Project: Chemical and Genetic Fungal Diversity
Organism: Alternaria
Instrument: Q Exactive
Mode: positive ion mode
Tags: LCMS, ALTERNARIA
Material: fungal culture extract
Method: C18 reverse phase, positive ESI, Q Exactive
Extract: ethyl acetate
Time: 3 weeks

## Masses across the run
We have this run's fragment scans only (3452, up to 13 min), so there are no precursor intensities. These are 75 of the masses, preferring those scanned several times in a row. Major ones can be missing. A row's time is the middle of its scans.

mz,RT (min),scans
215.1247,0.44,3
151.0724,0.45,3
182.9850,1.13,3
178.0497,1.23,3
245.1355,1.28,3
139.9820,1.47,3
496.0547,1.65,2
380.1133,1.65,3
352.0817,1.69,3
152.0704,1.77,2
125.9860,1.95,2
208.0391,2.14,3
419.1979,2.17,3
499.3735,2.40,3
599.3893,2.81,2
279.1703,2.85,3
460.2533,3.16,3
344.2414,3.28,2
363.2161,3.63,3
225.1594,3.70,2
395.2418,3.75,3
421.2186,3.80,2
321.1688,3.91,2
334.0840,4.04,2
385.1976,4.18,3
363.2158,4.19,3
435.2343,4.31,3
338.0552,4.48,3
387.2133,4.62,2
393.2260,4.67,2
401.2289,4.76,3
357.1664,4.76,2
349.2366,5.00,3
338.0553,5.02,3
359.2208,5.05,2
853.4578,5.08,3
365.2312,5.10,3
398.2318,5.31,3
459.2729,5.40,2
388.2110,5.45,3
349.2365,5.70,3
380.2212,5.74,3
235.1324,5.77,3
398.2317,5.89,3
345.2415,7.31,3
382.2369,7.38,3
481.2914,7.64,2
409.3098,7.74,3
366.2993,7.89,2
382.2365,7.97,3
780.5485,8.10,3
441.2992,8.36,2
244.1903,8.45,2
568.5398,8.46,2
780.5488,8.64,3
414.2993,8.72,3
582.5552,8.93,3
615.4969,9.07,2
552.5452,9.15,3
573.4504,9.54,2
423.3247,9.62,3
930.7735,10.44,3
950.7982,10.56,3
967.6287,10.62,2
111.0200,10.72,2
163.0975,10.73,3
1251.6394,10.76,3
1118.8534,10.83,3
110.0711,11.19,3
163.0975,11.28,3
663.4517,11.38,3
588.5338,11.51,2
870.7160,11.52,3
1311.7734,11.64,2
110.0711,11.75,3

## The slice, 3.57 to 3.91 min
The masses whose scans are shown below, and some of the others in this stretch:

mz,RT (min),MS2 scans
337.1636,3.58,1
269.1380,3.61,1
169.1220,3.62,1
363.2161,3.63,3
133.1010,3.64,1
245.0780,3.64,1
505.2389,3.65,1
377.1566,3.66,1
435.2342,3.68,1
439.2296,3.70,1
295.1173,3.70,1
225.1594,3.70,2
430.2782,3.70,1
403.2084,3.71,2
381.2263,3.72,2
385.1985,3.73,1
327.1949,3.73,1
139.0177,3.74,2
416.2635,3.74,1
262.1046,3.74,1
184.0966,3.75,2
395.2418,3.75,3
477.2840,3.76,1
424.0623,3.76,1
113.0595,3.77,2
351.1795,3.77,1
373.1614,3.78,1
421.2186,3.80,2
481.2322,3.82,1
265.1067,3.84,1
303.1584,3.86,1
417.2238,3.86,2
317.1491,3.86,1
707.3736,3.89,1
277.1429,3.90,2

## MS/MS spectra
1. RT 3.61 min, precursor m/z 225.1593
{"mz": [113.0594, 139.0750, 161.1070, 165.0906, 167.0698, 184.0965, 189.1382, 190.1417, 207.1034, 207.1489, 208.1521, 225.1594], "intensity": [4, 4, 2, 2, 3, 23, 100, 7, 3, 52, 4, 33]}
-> Composition C12H21N2O2+; not identified further. Estimated probability 0.97.
Peak assignments:
- 189.1382 = C12H17N2+ (loss of 2 H2O)
- 207.1489 = C12H19N2O+ (loss of H2O)
- 225.1594 = C12H21N2O2+ (precursor)

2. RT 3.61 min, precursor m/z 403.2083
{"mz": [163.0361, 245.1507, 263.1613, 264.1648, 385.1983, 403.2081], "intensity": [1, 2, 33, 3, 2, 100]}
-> Ion C21H32NaO6+, likely [M+Na]+ of C21H32O6; structure open. Estimated probability 0.98.
Peak assignments:
- 245.1507 = C14H22NaO2+
- 263.1613 = C14H24NaO3+
- 385.1983 = C21H30NaO5+ (loss of H2O)
- 403.2081 = C21H32NaO6+ (precursor)

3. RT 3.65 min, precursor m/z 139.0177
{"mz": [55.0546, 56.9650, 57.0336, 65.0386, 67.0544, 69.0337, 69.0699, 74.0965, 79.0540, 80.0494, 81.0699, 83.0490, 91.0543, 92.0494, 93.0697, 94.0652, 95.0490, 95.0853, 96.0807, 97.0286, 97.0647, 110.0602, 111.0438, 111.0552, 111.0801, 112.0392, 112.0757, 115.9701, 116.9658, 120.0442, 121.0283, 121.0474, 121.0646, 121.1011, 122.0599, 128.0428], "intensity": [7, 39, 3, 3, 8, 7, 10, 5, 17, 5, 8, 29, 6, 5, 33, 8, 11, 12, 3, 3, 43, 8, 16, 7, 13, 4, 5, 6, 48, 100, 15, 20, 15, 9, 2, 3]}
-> Small ions: 92.0494 C6H6N+, 55.0546 C4H7+.

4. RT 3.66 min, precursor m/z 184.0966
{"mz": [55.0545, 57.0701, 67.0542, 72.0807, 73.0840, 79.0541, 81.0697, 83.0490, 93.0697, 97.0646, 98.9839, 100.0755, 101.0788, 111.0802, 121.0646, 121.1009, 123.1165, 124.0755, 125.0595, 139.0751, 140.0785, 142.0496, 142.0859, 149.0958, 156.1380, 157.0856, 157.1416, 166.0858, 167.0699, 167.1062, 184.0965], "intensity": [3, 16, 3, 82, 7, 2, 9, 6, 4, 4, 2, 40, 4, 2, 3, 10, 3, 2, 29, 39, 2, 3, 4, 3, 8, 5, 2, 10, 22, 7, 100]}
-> Composition C9H14NO3+; not identified further. Estimated probability 1.00.
Peak assignments:
- 57.0701 = C4H9+
- 72.0807 = C4H10N+
- 81.0697 = C6H9+
- 83.0490 = C5H7O+
- 93.0697 = C7H9+ (loss of C2H5NO3)
- 97.0646 = C6H9O+ (loss of C3H5NO2)
- 100.0755 = C5H10NO+ (loss of C4H4O2)
- 121.0646 = C8H9O+ (loss of CH5NO2)
- 125.0595 = C7H9O2+ (loss of C2H5NO)
- 139.0751 = C8H11O2+ (loss of CH3NO)
- 142.0859 = C7H12NO2+ (loss of C2H2O)
- 157.0856 = C8H13O3+ (loss of HCN)
- 166.0858 = C9H12NO2+ (loss of H2O)
- 167.0699 = C9H11O3+ (loss of NH3)
- 184.0965 = C9H14NO3+ (precursor)

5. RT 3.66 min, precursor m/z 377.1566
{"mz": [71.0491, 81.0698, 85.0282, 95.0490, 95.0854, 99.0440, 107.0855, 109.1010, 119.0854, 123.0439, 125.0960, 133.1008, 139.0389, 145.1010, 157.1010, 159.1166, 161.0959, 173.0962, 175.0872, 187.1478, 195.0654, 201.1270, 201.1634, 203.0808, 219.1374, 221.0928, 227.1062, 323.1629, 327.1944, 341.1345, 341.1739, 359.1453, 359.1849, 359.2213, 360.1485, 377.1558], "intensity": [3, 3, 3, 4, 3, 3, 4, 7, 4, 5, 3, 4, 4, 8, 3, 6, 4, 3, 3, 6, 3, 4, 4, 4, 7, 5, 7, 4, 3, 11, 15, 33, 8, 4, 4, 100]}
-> Ion C18H26NaO7+, likely [M+Na]+ of C18H26O7; structure open. Estimated probability 0.90.
Peak assignments:
- 71.0491 = C4H7O+
- 81.0698 = C6H9+
- 85.0282 = C4H5O2+
- 95.0490 = C6H7O+
- 95.0854 = C7H11+
- 99.0440 = C5H7O2+
- 107.0855 = C8H11+
- 109.1010 = C8H13+
- 119.0854 = C9H11+
- 123.0439 = C7H7O2+
- 125.0960 = C8H13O+
- 133.1008 = C10H13+
- 139.0389 = C7H7O3+
- 145.1010 = C11H13+
- 157.1010 = C12H13+
- 159.1166 = C12H15+
- 161.0959 = C11H13O+
- 173.0962 = C12H13O+
- 187.1478 = C14H19+
- 195.0654 = C10H11O4+
- 201.1270 = C14H17O+
- 201.1634 = C15H21+
- 219.1374 = C14H19O2+
- 227.1062 = C15H15O2+
- 359.1453 = C18H24NaO6+ (loss of H2O)
- 377.1558 = C18H26NaO7+ (precursor)

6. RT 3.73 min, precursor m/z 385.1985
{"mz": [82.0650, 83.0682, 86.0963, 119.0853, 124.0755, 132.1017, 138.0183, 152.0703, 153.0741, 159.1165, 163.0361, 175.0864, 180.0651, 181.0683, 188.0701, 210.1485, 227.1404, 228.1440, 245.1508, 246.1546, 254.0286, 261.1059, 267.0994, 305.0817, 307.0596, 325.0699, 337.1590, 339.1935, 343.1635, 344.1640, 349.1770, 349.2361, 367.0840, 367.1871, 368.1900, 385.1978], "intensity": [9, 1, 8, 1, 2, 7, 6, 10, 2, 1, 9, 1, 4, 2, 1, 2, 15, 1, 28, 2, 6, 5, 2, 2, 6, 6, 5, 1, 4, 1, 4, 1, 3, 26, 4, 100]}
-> Losses from the precursor: H2O to 367.1871, 2 H2O to 349.1770. Small ions: 159.1165 C12H15+, 152.0703 C8H10NO2+, 132.1017 C6H14NO2+, 124.0755 C7H10NO+, 86.0963 C5H12N+, 82.0650 C5H8N+. Commonly read as 86.0963 (leucine or isoleucine immonium), though other structures fit.

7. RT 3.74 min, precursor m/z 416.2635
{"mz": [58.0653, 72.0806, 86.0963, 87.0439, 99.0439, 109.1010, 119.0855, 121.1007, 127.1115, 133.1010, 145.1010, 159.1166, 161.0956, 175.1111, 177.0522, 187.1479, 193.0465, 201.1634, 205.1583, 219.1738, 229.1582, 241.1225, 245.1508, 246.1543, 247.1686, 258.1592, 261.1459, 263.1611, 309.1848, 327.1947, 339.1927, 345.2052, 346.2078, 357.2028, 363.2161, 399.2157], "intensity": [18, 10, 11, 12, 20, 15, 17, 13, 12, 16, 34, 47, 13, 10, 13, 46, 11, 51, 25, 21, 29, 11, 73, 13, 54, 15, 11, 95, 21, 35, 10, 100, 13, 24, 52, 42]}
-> Ion C21H38NO7+, likely [M+NH4]+ of C21H34O7; structure open. Estimated probability 0.85.
Peak assignments:
- 87.0439 = C4H7O2+
- 99.0439 = C5H7O2+
- 109.1010 = C8H13+
- 119.0855 = C9H11+
- 127.1115 = C8H15O+
- 133.1010 = C10H13+
- 145.1010 = C11H13+
- 159.1166 = C12H15+
- 161.0956 = C11H13O+
- 175.1111 = C12H15O+
- 187.1479 = C14H19+
- 201.1634 = C15H21+
- 205.1583 = C14H21O+
- 219.1738 = C15H23O+
- 327.1947 = C21H27O3+
- 345.2052 = C21H29O4+
- 363.2161 = C21H31O5+ (loss of 2 H2O + NH3)

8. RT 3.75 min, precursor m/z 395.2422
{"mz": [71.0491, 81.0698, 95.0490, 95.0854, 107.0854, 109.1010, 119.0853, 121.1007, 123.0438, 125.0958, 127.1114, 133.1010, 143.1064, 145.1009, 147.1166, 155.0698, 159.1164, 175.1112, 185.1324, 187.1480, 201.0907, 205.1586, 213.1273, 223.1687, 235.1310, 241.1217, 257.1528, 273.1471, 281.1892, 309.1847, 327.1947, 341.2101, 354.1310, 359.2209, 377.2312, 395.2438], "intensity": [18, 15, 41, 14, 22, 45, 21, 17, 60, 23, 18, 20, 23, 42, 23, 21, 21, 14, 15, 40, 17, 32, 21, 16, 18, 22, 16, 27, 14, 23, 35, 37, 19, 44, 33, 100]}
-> Composition C22H35O6+; not identified further. Estimated probability 0.99.
Peak assignments:
- 71.0491 = C4H7O+
- 81.0698 = C6H9+
- 95.0490 = C6H7O+
- 95.0854 = C7H11+
- 107.0854 = C8H11+
- 109.1010 = C8H13+
- 119.0853 = C9H11+
- 123.0438 = C7H7O2+
- 125.0958 = C8H13O+
- 127.1114 = C8H15O+
- 133.1010 = C10H13+
- 143.1064 = C8H15O2+
- 145.1009 = C11H13+
- 147.1166 = C11H15+
- 155.0698 = C8H11O3+
- 159.1164 = C12H15+
- 175.1112 = C12H15O+
- 185.1324 = C14H17+
- 187.1480 = C14H19+
- 201.0907 = C13H13O2+
- 205.1586 = C14H21O+
- 213.1273 = C15H17O+
- 223.1687 = C14H23O2+
- 281.1892 = C20H25O+
- 309.1847 = C21H25O2+
- 327.1947 = C21H27O3+
- 341.2101 = C22H29O3+ (loss of 3 H2O)
- 359.2209 = C22H31O4+ (loss of 2 H2O)
- 377.2312 = C22H33O5+ (loss of H2O)
- 395.2438 = C22H35O6+ (precursor)

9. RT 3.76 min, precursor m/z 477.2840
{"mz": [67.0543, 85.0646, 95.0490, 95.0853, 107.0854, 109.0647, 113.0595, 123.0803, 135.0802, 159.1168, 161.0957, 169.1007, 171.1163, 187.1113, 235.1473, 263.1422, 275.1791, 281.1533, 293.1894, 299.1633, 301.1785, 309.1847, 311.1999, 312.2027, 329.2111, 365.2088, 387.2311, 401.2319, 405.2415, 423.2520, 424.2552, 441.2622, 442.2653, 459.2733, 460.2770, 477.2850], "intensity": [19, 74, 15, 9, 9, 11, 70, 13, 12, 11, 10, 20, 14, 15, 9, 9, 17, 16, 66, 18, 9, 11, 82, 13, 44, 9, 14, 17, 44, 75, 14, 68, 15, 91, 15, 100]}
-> Composition C27H41O7+; not identified further. Estimated probability 0.95.
Peak assignments:
- 67.0543 = C5H7+
- 85.0646 = C5H9O+
- 95.0490 = C6H7O+
- 95.0853 = C7H11+
- 107.0854 = C8H11+
- 109.0647 = C7H9O+
- 113.0595 = C6H9O2+
- 123.0803 = C8H11O+
- 135.0802 = C9H11O+
- 159.1168 = C12H15+
- 161.0957 = C11H13O+
- 169.1007 = C13H13+
- 171.1163 = C13H15+
- 187.1113 = C13H15O+
- 235.1473 = C18H19+
- 299.1633 = C19H23O3+
- 301.1785 = C19H25O3+
- 311.1999 = C21H27O2+
- 329.2111 = C21H29O3+
- 387.2311 = C27H31O2+
- 401.2319 = C24H33O5+ (loss of C3H8O2)
- 405.2415 = C27H33O3+
- 423.2520 = C27H35O4+ (loss of 3 H2O)
- 441.2622 = C27H37O5+ (loss of 2 H2O)
- 459.2733 = C27H39O6+ (loss of H2O)
- 477.2850 = C27H41O7+ (precursor)

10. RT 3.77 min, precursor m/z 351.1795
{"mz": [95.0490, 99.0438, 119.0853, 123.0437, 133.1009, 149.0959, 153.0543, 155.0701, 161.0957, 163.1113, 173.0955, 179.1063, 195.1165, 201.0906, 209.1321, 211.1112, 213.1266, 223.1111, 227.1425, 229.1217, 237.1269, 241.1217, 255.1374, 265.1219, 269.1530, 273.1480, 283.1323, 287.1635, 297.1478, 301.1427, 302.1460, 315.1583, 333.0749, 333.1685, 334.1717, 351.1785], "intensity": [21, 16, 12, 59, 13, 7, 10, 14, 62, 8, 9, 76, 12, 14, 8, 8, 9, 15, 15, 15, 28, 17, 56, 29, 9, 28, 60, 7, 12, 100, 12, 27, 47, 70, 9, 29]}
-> Ion C19H27O6+, likely [M+H]+ of C19H26O6; structure open. Estimated probability 0.83.
Candidates for C19H26O6 [M+H]+, with the chance of each:
- 7% COC(=O)C(C)=CCCC(C)=CCC1(CC(=O)O)CC(=O)CCC1=O
- 3% C=C(CCC(=O)O)C1CCC2(C)OC3=C(CC12)C(=O)C(OC)CC3O (in silico)
- 90% other
Peak assignments:
- 95.0490 = C6H7O+
- 99.0438 = C5H7O2+
- 119.0853 = C9H11+
- 123.0437 = C7H7O2+
- 133.1009 = C10H13+
- 149.0959 = C10H13O+
- 153.0543 = C8H9O3+
- 155.0701 = C8H11O3+
- 161.0957 = C11H13O+
- 163.1113 = C11H15O+
- 173.0955 = C12H13O+
- 179.1063 = C11H15O2+
- 201.0906 = C13H13O2+
- 209.1321 = C16H17+
- 213.1266 = C15H17O+
- 223.1111 = C16H15O+
- 227.1425 = C16H19O+
- 229.1217 = C15H17O2+
- 237.1269 = C17H17O+
- 241.1217 = C16H17O2+
- 255.1374 = C17H19O2+
- 265.1219 = C18H17O2+
- 269.1530 = C18H21O2+
- 273.1480 = C17H21O3+ (loss of C2H6O3)
- 283.1323 = C18H19O3+
- 287.1635 = C18H23O3+ (loss of CH2O2 + H2O)
- 297.1478 = C19H21O3+ (loss of 3 H2O)
- 301.1427 = C18H21O4+
- 315.1583 = C19H23O4+ (loss of 2 H2O)
- 333.1685 = C19H25O5+ (loss of H2O)
- 351.1785 = C19H27O6+ (precursor)

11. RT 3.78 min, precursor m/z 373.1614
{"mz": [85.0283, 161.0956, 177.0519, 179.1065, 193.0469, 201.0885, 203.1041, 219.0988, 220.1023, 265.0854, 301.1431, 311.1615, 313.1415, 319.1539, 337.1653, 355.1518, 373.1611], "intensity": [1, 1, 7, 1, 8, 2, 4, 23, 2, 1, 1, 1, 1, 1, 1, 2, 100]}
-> Elutes with scan 10, and together they fit one molecule, C19H26O6, as [M+H]+ there and [M+Na]+ here. The ion is then C19H26NaO6+.
Peak assignments:
- 177.0519 = C8H10NaO3+
- 193.0469 = C8H10NaO4+
- 201.0885 = C11H14NaO2+
- 203.1041 = C11H16NaO2+
- 219.0988 = C11H16NaO3+
- 319.1539 = C18H23O5+ (loss of CH3NaO)
- 355.1518 = C19H24NaO5+ (loss of H2O)
- 373.1611 = C19H26NaO6+ (precursor)

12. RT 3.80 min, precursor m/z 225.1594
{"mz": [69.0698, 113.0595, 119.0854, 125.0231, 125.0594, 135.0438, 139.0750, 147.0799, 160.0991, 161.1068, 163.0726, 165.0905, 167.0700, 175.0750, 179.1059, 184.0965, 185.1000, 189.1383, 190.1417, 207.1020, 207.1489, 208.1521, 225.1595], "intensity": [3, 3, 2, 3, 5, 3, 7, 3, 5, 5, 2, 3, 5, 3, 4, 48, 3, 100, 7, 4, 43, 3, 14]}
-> Ion C12H21N2O2+, likely [M+H]+ of C12H20N2O2; structure open. Estimated probability 0.95.
Peak assignments:
- 125.0594 = C7H9O2+
- 139.0750 = C8H11O2+ (loss of C4H10N2)
- 161.1068 = C10H13N2+
- 189.1383 = C12H17N2+ (loss of 2 H2O)
- 207.1489 = C12H19N2O+ (loss of H2O)
- 225.1595 = C12H21N2O2+ (precursor)

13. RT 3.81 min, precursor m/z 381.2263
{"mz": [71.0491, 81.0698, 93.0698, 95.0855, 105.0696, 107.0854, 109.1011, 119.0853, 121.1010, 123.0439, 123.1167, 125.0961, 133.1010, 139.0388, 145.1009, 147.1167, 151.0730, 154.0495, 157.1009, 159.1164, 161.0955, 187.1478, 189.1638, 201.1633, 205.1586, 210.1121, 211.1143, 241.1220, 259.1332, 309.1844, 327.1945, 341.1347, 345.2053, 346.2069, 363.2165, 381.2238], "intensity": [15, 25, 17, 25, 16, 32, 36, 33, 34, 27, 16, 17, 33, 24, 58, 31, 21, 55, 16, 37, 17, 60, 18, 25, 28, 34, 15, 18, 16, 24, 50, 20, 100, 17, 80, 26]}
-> Elutes with scan 2, and together they fit one molecule, C21H32O6, as [M+Na]+ there and [M+H]+ here. The ion is then C21H33O6+.
Peak assignments:
- 71.0491 = C4H7O+
- 81.0698 = C6H9+
- 93.0698 = C7H9+
- 95.0855 = C7H11+
- 105.0696 = C8H9+
- 107.0854 = C8H11+
- 109.1011 = C8H13+
- 119.0853 = C9H11+
- 123.0439 = C7H7O2+
- 123.1167 = C9H15+
- 125.0961 = C8H13O+
- 133.1010 = C10H13+
- 139.0388 = C7H7O3+
- 145.1009 = C11H13+
- 147.1167 = C11H15+
- 157.1009 = C12H13+
- 159.1164 = C12H15+
- 161.0955 = C11H13O+
- 187.1478 = C14H19+
- 189.1638 = C14H21+
- 201.1633 = C15H21+
- 205.1586 = C14H21O+
- 309.1844 = C21H25O2+
- 327.1945 = C21H27O3+ (loss of 3 H2O)
- 345.2053 = C21H29O4+ (loss of 2 H2O)
- 363.2165 = C21H31O5+ (loss of H2O)
- 381.2238 = C21H33O6+ (precursor)

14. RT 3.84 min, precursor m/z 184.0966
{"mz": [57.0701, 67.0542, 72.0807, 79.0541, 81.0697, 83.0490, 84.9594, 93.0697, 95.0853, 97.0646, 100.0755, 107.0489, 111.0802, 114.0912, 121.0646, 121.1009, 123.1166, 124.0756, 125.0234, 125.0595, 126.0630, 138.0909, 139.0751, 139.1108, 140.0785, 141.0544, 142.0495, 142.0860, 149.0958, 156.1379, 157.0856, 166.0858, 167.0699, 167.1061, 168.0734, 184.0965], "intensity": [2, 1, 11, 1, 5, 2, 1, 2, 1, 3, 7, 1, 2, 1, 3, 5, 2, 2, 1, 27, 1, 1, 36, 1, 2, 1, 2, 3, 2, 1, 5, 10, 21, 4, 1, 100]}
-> Composition C9H14NO3+; not identified further. Estimated probability 1.00.
Peak assignments:
- 57.0701 = C4H9+
- 72.0807 = C4H10N+
- 81.0697 = C6H9+
- 83.0490 = C5H7O+
- 93.0697 = C7H9+ (loss of C2H5NO3)
- 97.0646 = C6H9O+ (loss of C3H5NO2)
- 100.0755 = C5H10NO+ (loss of C4H4O2)
- 111.0802 = C7H11O+ (loss of C2H3NO2)
- 121.0646 = C8H9O+ (loss of CH5NO2)
- 124.0756 = C7H10NO+ (loss of C2H4O2)
- 125.0595 = C7H9O2+ (loss of C2H5NO)
- 139.0751 = C8H11O2+ (loss of CH3NO)
- 142.0495 = C6H8NO3+ (loss of C3H6)
- 142.0860 = C7H12NO2+ (loss of C2H2O)
- 157.0856 = C8H13O3+ (loss of HCN)
- 166.0858 = C9H12NO2+ (loss of H2O)
- 167.0699 = C9H11O3+ (loss of NH3)
- 184.0965 = C9H14NO3+ (precursor)

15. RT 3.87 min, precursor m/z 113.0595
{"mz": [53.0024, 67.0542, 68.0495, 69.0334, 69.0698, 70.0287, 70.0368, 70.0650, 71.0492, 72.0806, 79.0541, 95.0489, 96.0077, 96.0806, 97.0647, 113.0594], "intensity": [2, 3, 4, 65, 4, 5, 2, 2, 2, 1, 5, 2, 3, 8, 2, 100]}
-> Composition C6H9O2+; not identified further. Estimated probability 1.00.
Candidates for C6H10O3 [M+H-H2O]+, with the chance of each:
- 39% (Hydroxyethyl)methacrylate, C=C(C)C(=O)OCCO
- 61% other
Peak assignments:
- 67.0542 = C5H7+ (loss of CH2O2)
- 69.0334 = C4H5O+ (loss of C2H4O)
- 69.0698 = C5H9+ (loss of CO2)
- 113.0594 = C6H9O2+ (precursor)

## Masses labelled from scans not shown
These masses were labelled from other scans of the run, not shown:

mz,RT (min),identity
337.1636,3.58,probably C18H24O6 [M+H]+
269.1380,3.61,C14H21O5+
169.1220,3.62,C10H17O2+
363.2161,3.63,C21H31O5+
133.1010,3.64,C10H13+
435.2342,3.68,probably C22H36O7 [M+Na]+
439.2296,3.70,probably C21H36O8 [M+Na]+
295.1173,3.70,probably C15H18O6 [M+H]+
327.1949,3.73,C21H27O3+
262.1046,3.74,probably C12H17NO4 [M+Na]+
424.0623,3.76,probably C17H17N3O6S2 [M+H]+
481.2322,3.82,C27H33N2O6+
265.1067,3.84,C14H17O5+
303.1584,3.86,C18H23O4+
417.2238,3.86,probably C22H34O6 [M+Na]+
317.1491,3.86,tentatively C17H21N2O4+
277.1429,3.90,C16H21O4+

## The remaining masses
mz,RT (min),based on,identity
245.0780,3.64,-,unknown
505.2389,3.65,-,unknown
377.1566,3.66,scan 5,probably C18H26O7 [M+Na]+
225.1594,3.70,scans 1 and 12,probably C12H20N2O2 [M+H]+
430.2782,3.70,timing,probably [M+NH4]+ of the molecule that gives 435.2342 (C22H36O7)
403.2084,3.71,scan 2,probably C21H32O6 [M+Na]+
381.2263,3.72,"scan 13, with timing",probably [M+H]+ of the molecule that gives 403.2084 (C21H32O6)
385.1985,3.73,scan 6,unknown
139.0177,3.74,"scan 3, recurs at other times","unknown (perhaps background, or a peak's tail)"
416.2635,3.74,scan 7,probably C21H34O7 [M+NH4]+
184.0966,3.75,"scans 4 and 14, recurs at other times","C9H14NO3+ (perhaps background, or a peak's tail)"
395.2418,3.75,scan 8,C22H35O6+
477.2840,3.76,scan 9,C27H41O7+
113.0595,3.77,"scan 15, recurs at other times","C6H9O2+ (perhaps background, or a peak's tail)"
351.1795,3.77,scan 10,probably C19H26O6 [M+H]+
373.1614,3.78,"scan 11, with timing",probably [M+Na]+ of the molecule that gives 351.1795 (C19H26O6)
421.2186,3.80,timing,probably [M+Na]+ of the molecule that gives 416.2635 (C21H34O7)
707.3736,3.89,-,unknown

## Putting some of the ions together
- At 3.68 min, 2 masses probably come from one molecule, C22H36O7: 435.2342 [M+Na]+ and 430.2782 [M+NH4]+.
- At 3.71 min, 2 masses probably come from one molecule, C21H32O6: 403.2084 [M+Na]+ and 381.2263 [M+H]+.
- At 3.74 min, 2 masses probably come from one molecule, C21H34O7: 416.2635 [M+NH4]+ and 421.2186 [M+Na]+.
- At 3.77 min, 2 masses probably come from one molecule, C19H26O6: 351.1795 [M+H]+ and 373.1614 [M+Na]+.